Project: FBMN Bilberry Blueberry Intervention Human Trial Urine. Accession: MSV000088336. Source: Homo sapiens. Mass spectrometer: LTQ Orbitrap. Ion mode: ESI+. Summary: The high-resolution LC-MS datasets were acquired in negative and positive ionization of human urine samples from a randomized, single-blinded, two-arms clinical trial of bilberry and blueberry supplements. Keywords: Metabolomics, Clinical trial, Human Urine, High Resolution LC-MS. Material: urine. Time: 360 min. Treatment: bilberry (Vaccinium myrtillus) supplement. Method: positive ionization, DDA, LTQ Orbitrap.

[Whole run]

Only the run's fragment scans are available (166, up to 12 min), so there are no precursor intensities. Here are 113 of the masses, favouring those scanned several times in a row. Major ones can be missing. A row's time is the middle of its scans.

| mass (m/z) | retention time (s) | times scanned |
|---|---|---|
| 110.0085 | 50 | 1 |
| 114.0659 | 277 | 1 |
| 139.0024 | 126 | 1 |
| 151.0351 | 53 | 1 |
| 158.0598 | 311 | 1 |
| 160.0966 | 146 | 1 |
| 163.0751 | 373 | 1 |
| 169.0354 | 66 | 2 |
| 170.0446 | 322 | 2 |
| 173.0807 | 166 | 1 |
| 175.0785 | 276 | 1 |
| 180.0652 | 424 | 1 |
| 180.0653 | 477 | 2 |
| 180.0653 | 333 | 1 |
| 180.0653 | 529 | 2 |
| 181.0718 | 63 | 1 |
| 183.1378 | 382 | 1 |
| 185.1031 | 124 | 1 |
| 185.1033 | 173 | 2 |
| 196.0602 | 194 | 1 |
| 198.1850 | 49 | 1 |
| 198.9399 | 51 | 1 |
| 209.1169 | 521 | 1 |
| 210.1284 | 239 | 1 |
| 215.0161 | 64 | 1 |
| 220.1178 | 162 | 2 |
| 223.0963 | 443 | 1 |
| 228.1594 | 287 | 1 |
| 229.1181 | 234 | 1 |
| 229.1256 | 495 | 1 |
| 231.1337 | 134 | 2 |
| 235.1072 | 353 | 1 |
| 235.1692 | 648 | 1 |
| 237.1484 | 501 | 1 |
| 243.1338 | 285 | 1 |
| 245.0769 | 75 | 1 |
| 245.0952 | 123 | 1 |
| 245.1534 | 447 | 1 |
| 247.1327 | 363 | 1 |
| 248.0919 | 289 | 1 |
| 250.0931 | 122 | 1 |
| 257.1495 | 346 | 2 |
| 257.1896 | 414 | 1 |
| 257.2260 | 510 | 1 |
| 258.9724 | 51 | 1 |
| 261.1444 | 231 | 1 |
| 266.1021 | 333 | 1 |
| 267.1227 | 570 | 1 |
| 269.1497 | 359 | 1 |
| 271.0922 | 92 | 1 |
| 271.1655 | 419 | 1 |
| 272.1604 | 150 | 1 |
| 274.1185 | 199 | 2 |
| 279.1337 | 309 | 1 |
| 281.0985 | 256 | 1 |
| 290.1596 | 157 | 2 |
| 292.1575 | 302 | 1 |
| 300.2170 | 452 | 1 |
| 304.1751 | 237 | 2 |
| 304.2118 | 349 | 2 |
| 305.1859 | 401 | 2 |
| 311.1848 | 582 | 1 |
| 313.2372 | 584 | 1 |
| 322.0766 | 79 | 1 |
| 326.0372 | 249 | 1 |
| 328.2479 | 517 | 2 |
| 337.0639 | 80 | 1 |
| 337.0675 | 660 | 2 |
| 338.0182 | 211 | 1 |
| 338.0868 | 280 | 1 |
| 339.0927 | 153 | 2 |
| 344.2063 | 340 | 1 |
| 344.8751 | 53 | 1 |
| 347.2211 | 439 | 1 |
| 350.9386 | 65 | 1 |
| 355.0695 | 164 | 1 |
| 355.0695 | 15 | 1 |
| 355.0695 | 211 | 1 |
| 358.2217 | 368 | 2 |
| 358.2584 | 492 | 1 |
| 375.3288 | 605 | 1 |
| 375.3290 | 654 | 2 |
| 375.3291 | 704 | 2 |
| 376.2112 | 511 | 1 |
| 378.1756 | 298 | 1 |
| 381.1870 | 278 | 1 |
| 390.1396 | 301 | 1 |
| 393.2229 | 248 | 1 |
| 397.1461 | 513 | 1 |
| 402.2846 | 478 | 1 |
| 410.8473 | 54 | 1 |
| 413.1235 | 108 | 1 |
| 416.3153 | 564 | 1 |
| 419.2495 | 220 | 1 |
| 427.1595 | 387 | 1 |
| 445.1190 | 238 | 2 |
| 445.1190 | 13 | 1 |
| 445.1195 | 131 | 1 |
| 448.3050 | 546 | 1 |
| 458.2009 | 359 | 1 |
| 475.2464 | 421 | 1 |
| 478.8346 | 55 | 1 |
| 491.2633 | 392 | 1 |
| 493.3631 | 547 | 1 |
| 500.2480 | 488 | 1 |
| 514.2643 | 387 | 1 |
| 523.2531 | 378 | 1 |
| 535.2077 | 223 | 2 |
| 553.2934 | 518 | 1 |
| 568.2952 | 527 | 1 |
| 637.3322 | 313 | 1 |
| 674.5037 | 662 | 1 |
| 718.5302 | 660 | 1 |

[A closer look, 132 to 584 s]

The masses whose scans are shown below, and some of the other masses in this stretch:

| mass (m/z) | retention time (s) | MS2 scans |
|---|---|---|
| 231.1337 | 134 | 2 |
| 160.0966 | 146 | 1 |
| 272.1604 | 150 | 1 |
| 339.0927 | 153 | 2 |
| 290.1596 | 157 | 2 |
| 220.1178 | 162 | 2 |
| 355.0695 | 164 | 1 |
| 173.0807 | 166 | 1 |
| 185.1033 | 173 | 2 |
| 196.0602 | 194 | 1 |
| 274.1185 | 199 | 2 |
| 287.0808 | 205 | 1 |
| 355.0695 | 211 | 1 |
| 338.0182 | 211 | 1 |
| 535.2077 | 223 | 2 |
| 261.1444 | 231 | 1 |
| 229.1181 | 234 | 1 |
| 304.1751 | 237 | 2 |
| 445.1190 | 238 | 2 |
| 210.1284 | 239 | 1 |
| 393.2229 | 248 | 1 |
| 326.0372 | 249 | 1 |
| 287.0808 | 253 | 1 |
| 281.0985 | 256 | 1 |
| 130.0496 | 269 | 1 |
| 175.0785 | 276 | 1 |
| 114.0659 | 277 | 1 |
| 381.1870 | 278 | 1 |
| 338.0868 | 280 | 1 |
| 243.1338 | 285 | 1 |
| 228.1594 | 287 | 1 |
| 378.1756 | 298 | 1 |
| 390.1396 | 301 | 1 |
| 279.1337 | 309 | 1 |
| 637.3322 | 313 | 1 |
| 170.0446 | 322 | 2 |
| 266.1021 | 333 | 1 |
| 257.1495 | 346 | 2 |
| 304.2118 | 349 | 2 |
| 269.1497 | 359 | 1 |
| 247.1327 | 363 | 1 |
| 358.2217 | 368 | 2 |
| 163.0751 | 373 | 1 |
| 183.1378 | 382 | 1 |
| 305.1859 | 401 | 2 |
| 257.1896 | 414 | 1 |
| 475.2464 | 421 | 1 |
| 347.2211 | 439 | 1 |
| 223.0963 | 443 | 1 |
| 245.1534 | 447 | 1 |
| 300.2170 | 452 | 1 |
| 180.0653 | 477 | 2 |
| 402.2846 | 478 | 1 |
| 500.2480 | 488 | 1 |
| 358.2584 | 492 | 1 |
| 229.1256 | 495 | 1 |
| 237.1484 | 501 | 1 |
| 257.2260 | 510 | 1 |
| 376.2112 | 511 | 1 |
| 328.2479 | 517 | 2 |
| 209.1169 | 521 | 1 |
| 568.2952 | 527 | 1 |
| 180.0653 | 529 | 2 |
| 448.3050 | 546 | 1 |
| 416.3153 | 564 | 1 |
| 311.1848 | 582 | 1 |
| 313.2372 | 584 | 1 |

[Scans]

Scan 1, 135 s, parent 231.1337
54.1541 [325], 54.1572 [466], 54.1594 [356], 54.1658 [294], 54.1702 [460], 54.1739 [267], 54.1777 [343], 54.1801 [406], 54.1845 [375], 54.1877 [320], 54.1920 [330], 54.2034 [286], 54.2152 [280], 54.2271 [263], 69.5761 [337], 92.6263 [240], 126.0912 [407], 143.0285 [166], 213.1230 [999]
C10H19N2O4+; most likely C10H18N2O4 as [M+H]+. No structure assigned. Some main peaks are unassigned, so the spectrum may be mixed.

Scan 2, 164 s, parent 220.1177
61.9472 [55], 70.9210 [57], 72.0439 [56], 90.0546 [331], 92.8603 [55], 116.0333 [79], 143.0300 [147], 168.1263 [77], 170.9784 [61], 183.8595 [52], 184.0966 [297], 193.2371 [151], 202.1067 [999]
Likely pantothenic acid, CC(C)(CO)C(O)C(=O)NCCC(=O)O (C9H17NO5, [M+H]+). Estimated probability 0.77.
Peaks:
72.0439: C3H6NO+
90.0546: C3H8NO2+
116.0333: C4H6NO3+
184.0966: C9H14NO3+ loss of 2 H2O
202.1067: C9H16NO4+ loss of H2O
Ranked candidates for C9H17NO5 [M+H]+:
pantothenic acid, CC(C)(CO)C(O)C(=O)NCCC(=O)O (0.77)
CC(C)(CO)C(O)C(=O)OCCC(N)=O (0.03)
not listed (0.20)

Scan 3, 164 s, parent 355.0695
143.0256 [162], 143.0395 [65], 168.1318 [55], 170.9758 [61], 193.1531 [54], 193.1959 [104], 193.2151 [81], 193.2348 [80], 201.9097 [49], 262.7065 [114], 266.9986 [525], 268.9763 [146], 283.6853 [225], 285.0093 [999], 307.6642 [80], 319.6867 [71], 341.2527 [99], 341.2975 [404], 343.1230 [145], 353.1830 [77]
Likely siloxane background ion. A better scan would help confirm this. Estimated probability 0.93.

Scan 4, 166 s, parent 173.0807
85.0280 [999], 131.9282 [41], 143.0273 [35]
C8H13O4+; most likely C8H12O4 as [M+H]+. No structure assigned. Estimated probability 0.88.
Peaks:
85.0280: C4H5O2+ loss of C4H8O2

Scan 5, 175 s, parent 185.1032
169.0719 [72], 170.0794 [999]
Ion formula C7H13N4O2+; adduct and structure open. Estimated probability 0.96.
Peaks:
169.0719: C6H9N4O2+ loss of CH4
170.0794: C6H10N4O2+•

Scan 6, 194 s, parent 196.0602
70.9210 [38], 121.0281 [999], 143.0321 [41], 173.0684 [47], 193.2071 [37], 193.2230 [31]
Ion formula C9H10NO4+; adduct and structure open. A better scan would help confirm this. Estimated probability 0.98.
Peaks:
121.0281: C7H5O2+ loss of C2H5NO2

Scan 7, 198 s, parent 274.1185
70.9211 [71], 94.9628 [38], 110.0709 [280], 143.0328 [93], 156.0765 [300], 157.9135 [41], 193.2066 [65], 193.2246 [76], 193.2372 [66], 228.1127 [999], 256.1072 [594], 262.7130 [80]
Tentatively O=C(Cc1ccccc1)NC(Cc1cnc[nH]1)C(=O)O or a related isomer (C14H15N3O3, [M+H]+). Estimated probability 0.56. Class: Carboxylic acids and derivatives.
Peaks:
110.0709: C5H8N3+
156.0765: C6H10N3O2+
228.1127: C13H14N3O+ loss of CH2O2
256.1072: C14H14N3O2+ loss of H2O
Ranked candidates for C14H15N3O3 [M+H]+:
O=C(Cc1ccccc1)NC(Cc1cnc[nH]1)C(=O)O (0.15)
not listed (0.85)

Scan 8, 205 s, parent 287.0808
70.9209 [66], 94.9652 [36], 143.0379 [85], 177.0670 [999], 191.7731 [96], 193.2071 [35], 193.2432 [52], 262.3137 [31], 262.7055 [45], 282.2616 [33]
Best ion formula, uncertain: C9H21O6P2+. A better scan would help confirm this. Estimated probability 0.72.
Peaks:
177.0670: C7H14O3P+
Ranked candidates for C9H20O6P2 [M+H]+:
CCC1(COP(C)(=O)OC)COP(C)(=O)OC1 (0.24)
not listed (0.76)

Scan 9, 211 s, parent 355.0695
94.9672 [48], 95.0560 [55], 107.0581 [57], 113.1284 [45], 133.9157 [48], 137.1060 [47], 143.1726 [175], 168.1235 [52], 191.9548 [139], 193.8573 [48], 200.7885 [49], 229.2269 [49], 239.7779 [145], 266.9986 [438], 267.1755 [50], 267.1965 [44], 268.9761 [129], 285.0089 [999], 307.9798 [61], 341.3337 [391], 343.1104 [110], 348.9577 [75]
Likely siloxane background ion. A better scan would help confirm this. Estimated probability 0.93.

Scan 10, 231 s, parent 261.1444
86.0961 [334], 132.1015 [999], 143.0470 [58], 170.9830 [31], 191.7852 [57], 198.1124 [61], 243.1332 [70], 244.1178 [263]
Tentatively 2-[[(4S)-4-amino-4-carboxybutanoyl]amino]hexanoic acid, CCCCC(NC(=O)CCC(N)C(=O)O)C(=O)O or a related isomer (C11H20N2O5, [M+H]+). Estimated probability 0.53. Class: Carboxylic acids and derivatives.
Peaks:
86.0961: C5H12N+
132.1015: C6H14NO2+
198.1124: C10H16NO3+ loss of CH5NO2
243.1332: C11H19N2O4+ loss of H2O
244.1178: C11H18NO5+ loss of NH3

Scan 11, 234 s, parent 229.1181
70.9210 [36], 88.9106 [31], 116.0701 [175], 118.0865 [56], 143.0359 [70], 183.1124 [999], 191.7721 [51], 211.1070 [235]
Tentatively Pyroglutamylvaline, CC(C)C(NC(=O)C1CCC(=O)N1)C(=O)O or a related isomer (C10H16N2O4, [M+H]+). Estimated probability 0.51.
Peaks:
116.0701: C5H10NO2+
118.0865: C5H12NO2+
183.1124: C9H15N2O2+ loss of CH2O2
211.1070: C10H15N2O3+ loss of H2O
Ranked candidates for C10H16N2O4 [M+H]+:
Pyroglutamylvaline, CC(C)C(NC(=O)C1CCC(=O)N1)C(=O)O (0.31)
3-(3,6-dioxo-5-propan-2-ylpiperazin-2-yl)propanoic acid, CC(C)C1NC(=O)C(CCC(=O)O)NC1=O (0.11)
not listed (0.58)

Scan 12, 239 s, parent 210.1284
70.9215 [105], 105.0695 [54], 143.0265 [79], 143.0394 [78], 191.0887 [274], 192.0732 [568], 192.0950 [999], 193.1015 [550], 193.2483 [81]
Neutral losses: NH3 to 193.1015. No confident formula. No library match.

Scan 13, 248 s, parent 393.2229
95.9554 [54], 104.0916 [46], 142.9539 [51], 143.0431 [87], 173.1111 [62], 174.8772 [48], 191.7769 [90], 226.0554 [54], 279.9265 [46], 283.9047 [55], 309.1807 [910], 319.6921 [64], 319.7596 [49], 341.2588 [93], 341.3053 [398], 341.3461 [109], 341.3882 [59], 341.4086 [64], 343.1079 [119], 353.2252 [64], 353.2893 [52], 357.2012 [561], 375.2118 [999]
Neutral losses: H2O to 375.2118, 2 H2O to 357.2012. Formula candidates: C17H33N2O8+ 0.80. Top candidate: [M+H]+ of C17H32N2O8. Assuming C17H33N2O8+: fragments: 375.2118 C17H31N2O7+, 357.2012 C17H29N2O6+, 309.1807 C16H25N2O4+, 226.0554 C6H12NO8+. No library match.

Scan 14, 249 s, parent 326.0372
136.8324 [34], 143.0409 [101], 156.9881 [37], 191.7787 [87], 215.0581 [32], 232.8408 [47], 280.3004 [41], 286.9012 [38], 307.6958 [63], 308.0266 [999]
Likely Urothion, CSc1c(C(O)CO)sc2nc3nc(N)[nH]c(=O)c3nc12 (C11H11N5O3S2, [M+H]+). Estimated probability 0.70.
Peaks:
308.0266: C11H10N5O2S2+ loss of H2O
Ranked candidates for C11H11N5O3S2 [M+H]+:
Urothion, CSc1c(C(O)CO)sc2nc3nc(N)[nH]c(=O)c3nc12 (0.70)
not listed (0.30)

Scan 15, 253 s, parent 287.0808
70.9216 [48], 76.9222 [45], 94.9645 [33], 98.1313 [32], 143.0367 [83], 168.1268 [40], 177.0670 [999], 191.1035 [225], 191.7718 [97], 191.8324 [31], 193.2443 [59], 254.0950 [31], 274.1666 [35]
Best ion formula, uncertain: C9H21O6P2+. A better scan would help confirm this. Estimated probability 0.72.
Peaks:
177.0670: C7H14O3P+
Ranked candidates for C9H20O6P2 [M+H]+:
CCC1(COP(C)(=O)OC)COP(C)(=O)OC1 (0.32)
not listed (0.68)

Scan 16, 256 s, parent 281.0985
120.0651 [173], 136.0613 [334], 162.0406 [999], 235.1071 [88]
Tentatively 3-hydroxy-2-(7H-purin-6-ylcarbamoylamino)butanoic acid, CC(O)C(NC(=O)Nc1ncnc2nc[nH]c12)C(=O)O (C10H12N6O4, [M+H]+). Estimated probability 0.65.
Peaks:
120.0651: C4H10NO3+
136.0613: C5H6N5+
162.0406: C6H4N5O+
Ranked candidates for C10H12N6O4 [M+H]+:
3-hydroxy-2-(7H-purin-6-ylcarbamoylamino)butanoic acid, CC(O)C(NC(=O)Nc1ncnc2nc[nH]c12)C(=O)O (0.65)
not listed (0.35)

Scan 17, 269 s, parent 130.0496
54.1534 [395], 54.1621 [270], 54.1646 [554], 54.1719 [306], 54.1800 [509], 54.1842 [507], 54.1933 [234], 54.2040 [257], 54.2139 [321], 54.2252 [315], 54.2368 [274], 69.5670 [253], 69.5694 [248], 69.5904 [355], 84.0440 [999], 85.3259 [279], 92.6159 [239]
Ion formula C5H8NO3+; adduct and structure open. A better scan would help confirm this. Some main peaks are unassigned, so the spectrum may be mixed.

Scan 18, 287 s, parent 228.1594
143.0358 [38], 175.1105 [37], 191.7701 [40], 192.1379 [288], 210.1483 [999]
Ion formula C12H22NO3+; adduct and structure open. Estimated probability 0.98.
Peaks:
192.1379: C12H18NO+ loss of 2 H2O
210.1483: C12H20NO2+ loss of H2O

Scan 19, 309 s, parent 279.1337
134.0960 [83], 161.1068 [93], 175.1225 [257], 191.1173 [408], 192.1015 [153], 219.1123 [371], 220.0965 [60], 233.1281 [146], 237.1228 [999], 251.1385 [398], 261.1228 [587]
C14H19N2O4+; most likely C14H18N2O4 as [M+H]+. No structure assigned. Estimated probability 0.95.
Peaks:
134.0960: C9H12N+
161.1068: C10H13N2+
175.1225: C11H15N2+
191.1173: C11H15N2O+ loss of C3H4O3
192.1015: C11H14NO2+ loss of C3H5NO2
219.1123: C12H15N2O2+ loss of C2H4O2
220.0965: C12H14NO3+ loss of C2H5NO
233.1281: C13H17N2O2+ loss of CH2O2
237.1228: C12H17N2O3+ loss of C2H2O
251.1385: C13H19N2O3+ loss of CO
261.1228: C14H17N2O3+ loss of H2O

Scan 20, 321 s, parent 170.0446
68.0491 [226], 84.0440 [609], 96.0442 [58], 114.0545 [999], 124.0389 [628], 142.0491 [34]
Ion formula C7H8NO4+; adduct and structure open. Estimated probability 0.98.
Peaks:
68.0491: C4H6N+
84.0440: C4H6NO+ loss of C3H2O3
96.0442: C5H6NO+ loss of C2H2O3
114.0545: C5H8NO2+ loss of C2O2
124.0389: C6H6NO2+ loss of CH2O2

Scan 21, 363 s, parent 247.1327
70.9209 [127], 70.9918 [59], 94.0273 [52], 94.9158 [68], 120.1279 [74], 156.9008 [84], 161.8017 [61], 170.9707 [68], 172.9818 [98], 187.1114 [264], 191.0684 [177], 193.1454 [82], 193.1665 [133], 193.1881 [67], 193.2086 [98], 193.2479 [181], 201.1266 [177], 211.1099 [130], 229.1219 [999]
Ion formula C15H19O3+; adduct and structure open. Estimated probability 1.00.
Peaks:
187.1114: C13H15O+ loss of C2H4O2
201.1266: C14H17O+ loss of CH2O2
229.1219: C15H17O2+ loss of H2O

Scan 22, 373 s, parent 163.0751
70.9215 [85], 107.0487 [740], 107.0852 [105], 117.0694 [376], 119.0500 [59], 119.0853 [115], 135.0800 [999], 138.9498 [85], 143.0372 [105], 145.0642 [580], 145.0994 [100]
Ion formula C10H11O2+; adduct and structure open. Estimated probability 1.00.
Peaks:
107.0487: C7H7O+ loss of C3H4O
107.0852: C8H11+ loss of C2O2
117.0694: C9H9+ loss of CH2O2
119.0853: C9H11+ loss of CO2
135.0800: C9H11O+ loss of CO
145.0642: C10H9O+ loss of H2O

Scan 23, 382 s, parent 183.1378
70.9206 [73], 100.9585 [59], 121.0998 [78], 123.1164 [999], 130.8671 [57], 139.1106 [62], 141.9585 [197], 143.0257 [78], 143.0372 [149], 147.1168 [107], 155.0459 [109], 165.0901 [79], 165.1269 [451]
C11H19O2+; most likely C11H18O2 as [M+H]+. No structure assigned. Estimated probability 0.98.
Peaks:
123.1164: C9H15+ loss of C2H4O2
139.1106: C9H15O+ loss of C2H4O
147.1168: C11H15+ loss of 2 H2O
165.1269: C11H17O+ loss of H2O
Ranked candidates for C11H18O2 [M+H]+:
CC1(C)CCCC2(C)OC(=O)CC12 (0.36)
2-(2,6,6-trimethylcyclohex-2-en-1-yl)acetic acid, CC1=CCCC(C)(C)C1CC(=O)O (0.13)
6-acetyl-2,2,5-trimethylcyclohexan-1-one, CC(=O)C1C(=O)C(C)(C)CCC1C (0.04)
not listed (0.47)

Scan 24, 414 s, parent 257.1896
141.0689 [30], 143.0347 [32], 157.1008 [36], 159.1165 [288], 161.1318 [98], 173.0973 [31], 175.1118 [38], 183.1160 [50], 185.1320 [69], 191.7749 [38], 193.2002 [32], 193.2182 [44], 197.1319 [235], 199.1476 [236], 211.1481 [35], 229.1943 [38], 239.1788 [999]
Ion formula C18H25O+; adduct and structure open. Estimated probability 1.00.
Peaks:
159.1165: C12H15+ loss of C6H10O
161.1318: C12H17+ loss of C6H8O
183.1160: C14H15+ loss of C4H10O
185.1320: C14H17+ loss of C4H8O
197.1319: C15H17+ loss of C3H8O
199.1476: C15H19+ loss of C3H6O
239.1788: C18H23+ loss of H2O

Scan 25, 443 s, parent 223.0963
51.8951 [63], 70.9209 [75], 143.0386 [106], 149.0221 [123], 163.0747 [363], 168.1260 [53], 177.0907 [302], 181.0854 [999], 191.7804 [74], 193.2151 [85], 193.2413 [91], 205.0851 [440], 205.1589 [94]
C12H15O4+; most likely C12H14O4 as [M+H]+. No structure assigned. Estimated probability 0.92.
Peaks:
149.0221: C8H5O3+ loss of C4H10O
163.0747: C10H11O2+ loss of C2H4O2
177.0907: C11H13O2+ loss of CH2O2
181.0854: C10H13O3+ loss of C2H2O
205.0851: C12H13O3+ loss of H2O

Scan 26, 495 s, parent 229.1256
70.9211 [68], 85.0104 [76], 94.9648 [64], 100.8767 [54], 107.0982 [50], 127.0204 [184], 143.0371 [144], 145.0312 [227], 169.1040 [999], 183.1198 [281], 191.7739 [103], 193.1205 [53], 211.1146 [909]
Ion formula C12H21O2S+; adduct and structure open. Estimated probability 1.00.
Peaks:
85.0104: C4H5S+
127.0204: C6H7OS+
145.0312: C6H9O2S+ loss of C6H12
169.1040: C10H17S+ loss of C2H4O2
183.1198: C11H19S+ loss of CH2O2
211.1146: C12H19OS+ loss of H2O

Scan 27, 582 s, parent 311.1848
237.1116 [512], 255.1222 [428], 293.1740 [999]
C17H27O5+; most likely C17H26O5 as [M+H]+. No structure assigned. Estimated probability 0.98.
Peaks:
237.1116: C13H17O4+ loss of C4H10O
255.1222: C13H19O5+ loss of C4H8
293.1740: C17H25O4+ loss of H2O

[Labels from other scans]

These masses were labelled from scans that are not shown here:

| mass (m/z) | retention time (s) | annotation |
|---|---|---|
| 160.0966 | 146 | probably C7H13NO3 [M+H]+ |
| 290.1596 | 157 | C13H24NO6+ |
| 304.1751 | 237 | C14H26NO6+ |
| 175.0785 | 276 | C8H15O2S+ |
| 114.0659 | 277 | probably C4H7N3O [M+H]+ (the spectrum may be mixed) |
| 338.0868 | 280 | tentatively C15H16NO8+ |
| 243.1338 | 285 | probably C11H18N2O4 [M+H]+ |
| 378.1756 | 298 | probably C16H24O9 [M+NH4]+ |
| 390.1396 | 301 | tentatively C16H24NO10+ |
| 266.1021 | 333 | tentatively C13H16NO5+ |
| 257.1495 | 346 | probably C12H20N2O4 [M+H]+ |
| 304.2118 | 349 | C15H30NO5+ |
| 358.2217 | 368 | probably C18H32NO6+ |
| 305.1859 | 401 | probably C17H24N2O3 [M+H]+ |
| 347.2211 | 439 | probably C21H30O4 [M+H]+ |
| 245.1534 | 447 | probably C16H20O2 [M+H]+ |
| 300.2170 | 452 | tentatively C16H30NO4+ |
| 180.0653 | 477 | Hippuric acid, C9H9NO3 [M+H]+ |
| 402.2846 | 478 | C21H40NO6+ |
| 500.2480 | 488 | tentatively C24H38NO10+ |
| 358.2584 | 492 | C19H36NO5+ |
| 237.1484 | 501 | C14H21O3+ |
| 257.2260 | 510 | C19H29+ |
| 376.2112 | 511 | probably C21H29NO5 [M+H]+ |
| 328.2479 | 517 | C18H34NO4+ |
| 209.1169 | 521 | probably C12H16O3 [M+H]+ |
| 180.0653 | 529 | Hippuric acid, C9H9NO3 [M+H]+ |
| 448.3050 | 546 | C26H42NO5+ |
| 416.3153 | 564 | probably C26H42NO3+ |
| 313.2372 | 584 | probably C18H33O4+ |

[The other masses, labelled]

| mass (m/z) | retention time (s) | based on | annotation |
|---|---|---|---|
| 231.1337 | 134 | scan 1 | probably C10H18N2O4 [M+H]+ (the spectrum may be mixed) |
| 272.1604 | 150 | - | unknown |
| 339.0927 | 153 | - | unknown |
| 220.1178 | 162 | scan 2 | likely pantothenic acid, C9H17NO5 [M+H]+ |
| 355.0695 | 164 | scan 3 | probably a siloxane background ion |
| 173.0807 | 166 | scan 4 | probably C8H12O4 [M+H]+ |
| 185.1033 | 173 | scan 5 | C7H13N4O2+ |
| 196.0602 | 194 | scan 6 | probably C9H10NO4+ |
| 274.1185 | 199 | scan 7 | tentatively O=C(Cc1ccccc1)NC(Cc1cnc[nH]1)C(=O)O or an isomer, C14H15N3O3 [M+H]+ |
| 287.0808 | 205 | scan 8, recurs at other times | tentatively C9H21O6P2+ (perhaps background, or a peak's tail) |
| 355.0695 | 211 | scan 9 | probably a siloxane background ion |
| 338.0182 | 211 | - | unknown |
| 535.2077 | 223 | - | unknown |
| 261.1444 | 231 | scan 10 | tentatively 2-[[(4S)-4-amino-4-carboxybutanoyl]amino]hexanoic acid or an isomer, C11H20N2O5 [M+H]+ |
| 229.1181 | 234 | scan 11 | tentatively Pyroglutamylvaline or an isomer, C10H16N2O4 [M+H]+ |
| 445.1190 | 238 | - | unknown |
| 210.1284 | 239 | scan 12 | unknown |
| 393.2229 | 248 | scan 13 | unknown |
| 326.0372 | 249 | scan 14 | likely Urothion, C11H11N5O3S2 [M+H]+ |
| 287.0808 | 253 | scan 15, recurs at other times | tentatively C9H21O6P2+ (perhaps background, or a peak's tail) |
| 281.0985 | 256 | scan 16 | tentatively 3-hydroxy-2-(7H-purin-6-ylcarbamoylamino)butanoic acid, C10H12N6O4 [M+H]+ |
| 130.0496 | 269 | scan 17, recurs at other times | probably C5H8NO3+ (the spectrum may be mixed) (perhaps background, or a peak's tail) |
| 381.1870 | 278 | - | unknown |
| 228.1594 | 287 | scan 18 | C12H22NO3+ |
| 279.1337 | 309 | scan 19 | probably C14H18N2O4 [M+H]+ |
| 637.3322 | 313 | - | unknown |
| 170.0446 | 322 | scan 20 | C7H8NO4+ |
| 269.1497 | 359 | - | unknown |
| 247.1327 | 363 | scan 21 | C15H19O3+ |
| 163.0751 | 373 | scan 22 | C10H11O2+ |
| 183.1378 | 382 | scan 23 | probably C11H18O2 [M+H]+ |
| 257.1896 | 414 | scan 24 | C18H25O+ |
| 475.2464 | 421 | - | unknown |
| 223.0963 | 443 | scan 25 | probably C12H14O4 [M+H]+ |
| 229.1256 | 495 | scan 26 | C12H21O2S+ |
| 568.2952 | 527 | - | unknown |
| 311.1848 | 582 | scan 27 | probably C17H26O5 [M+H]+ |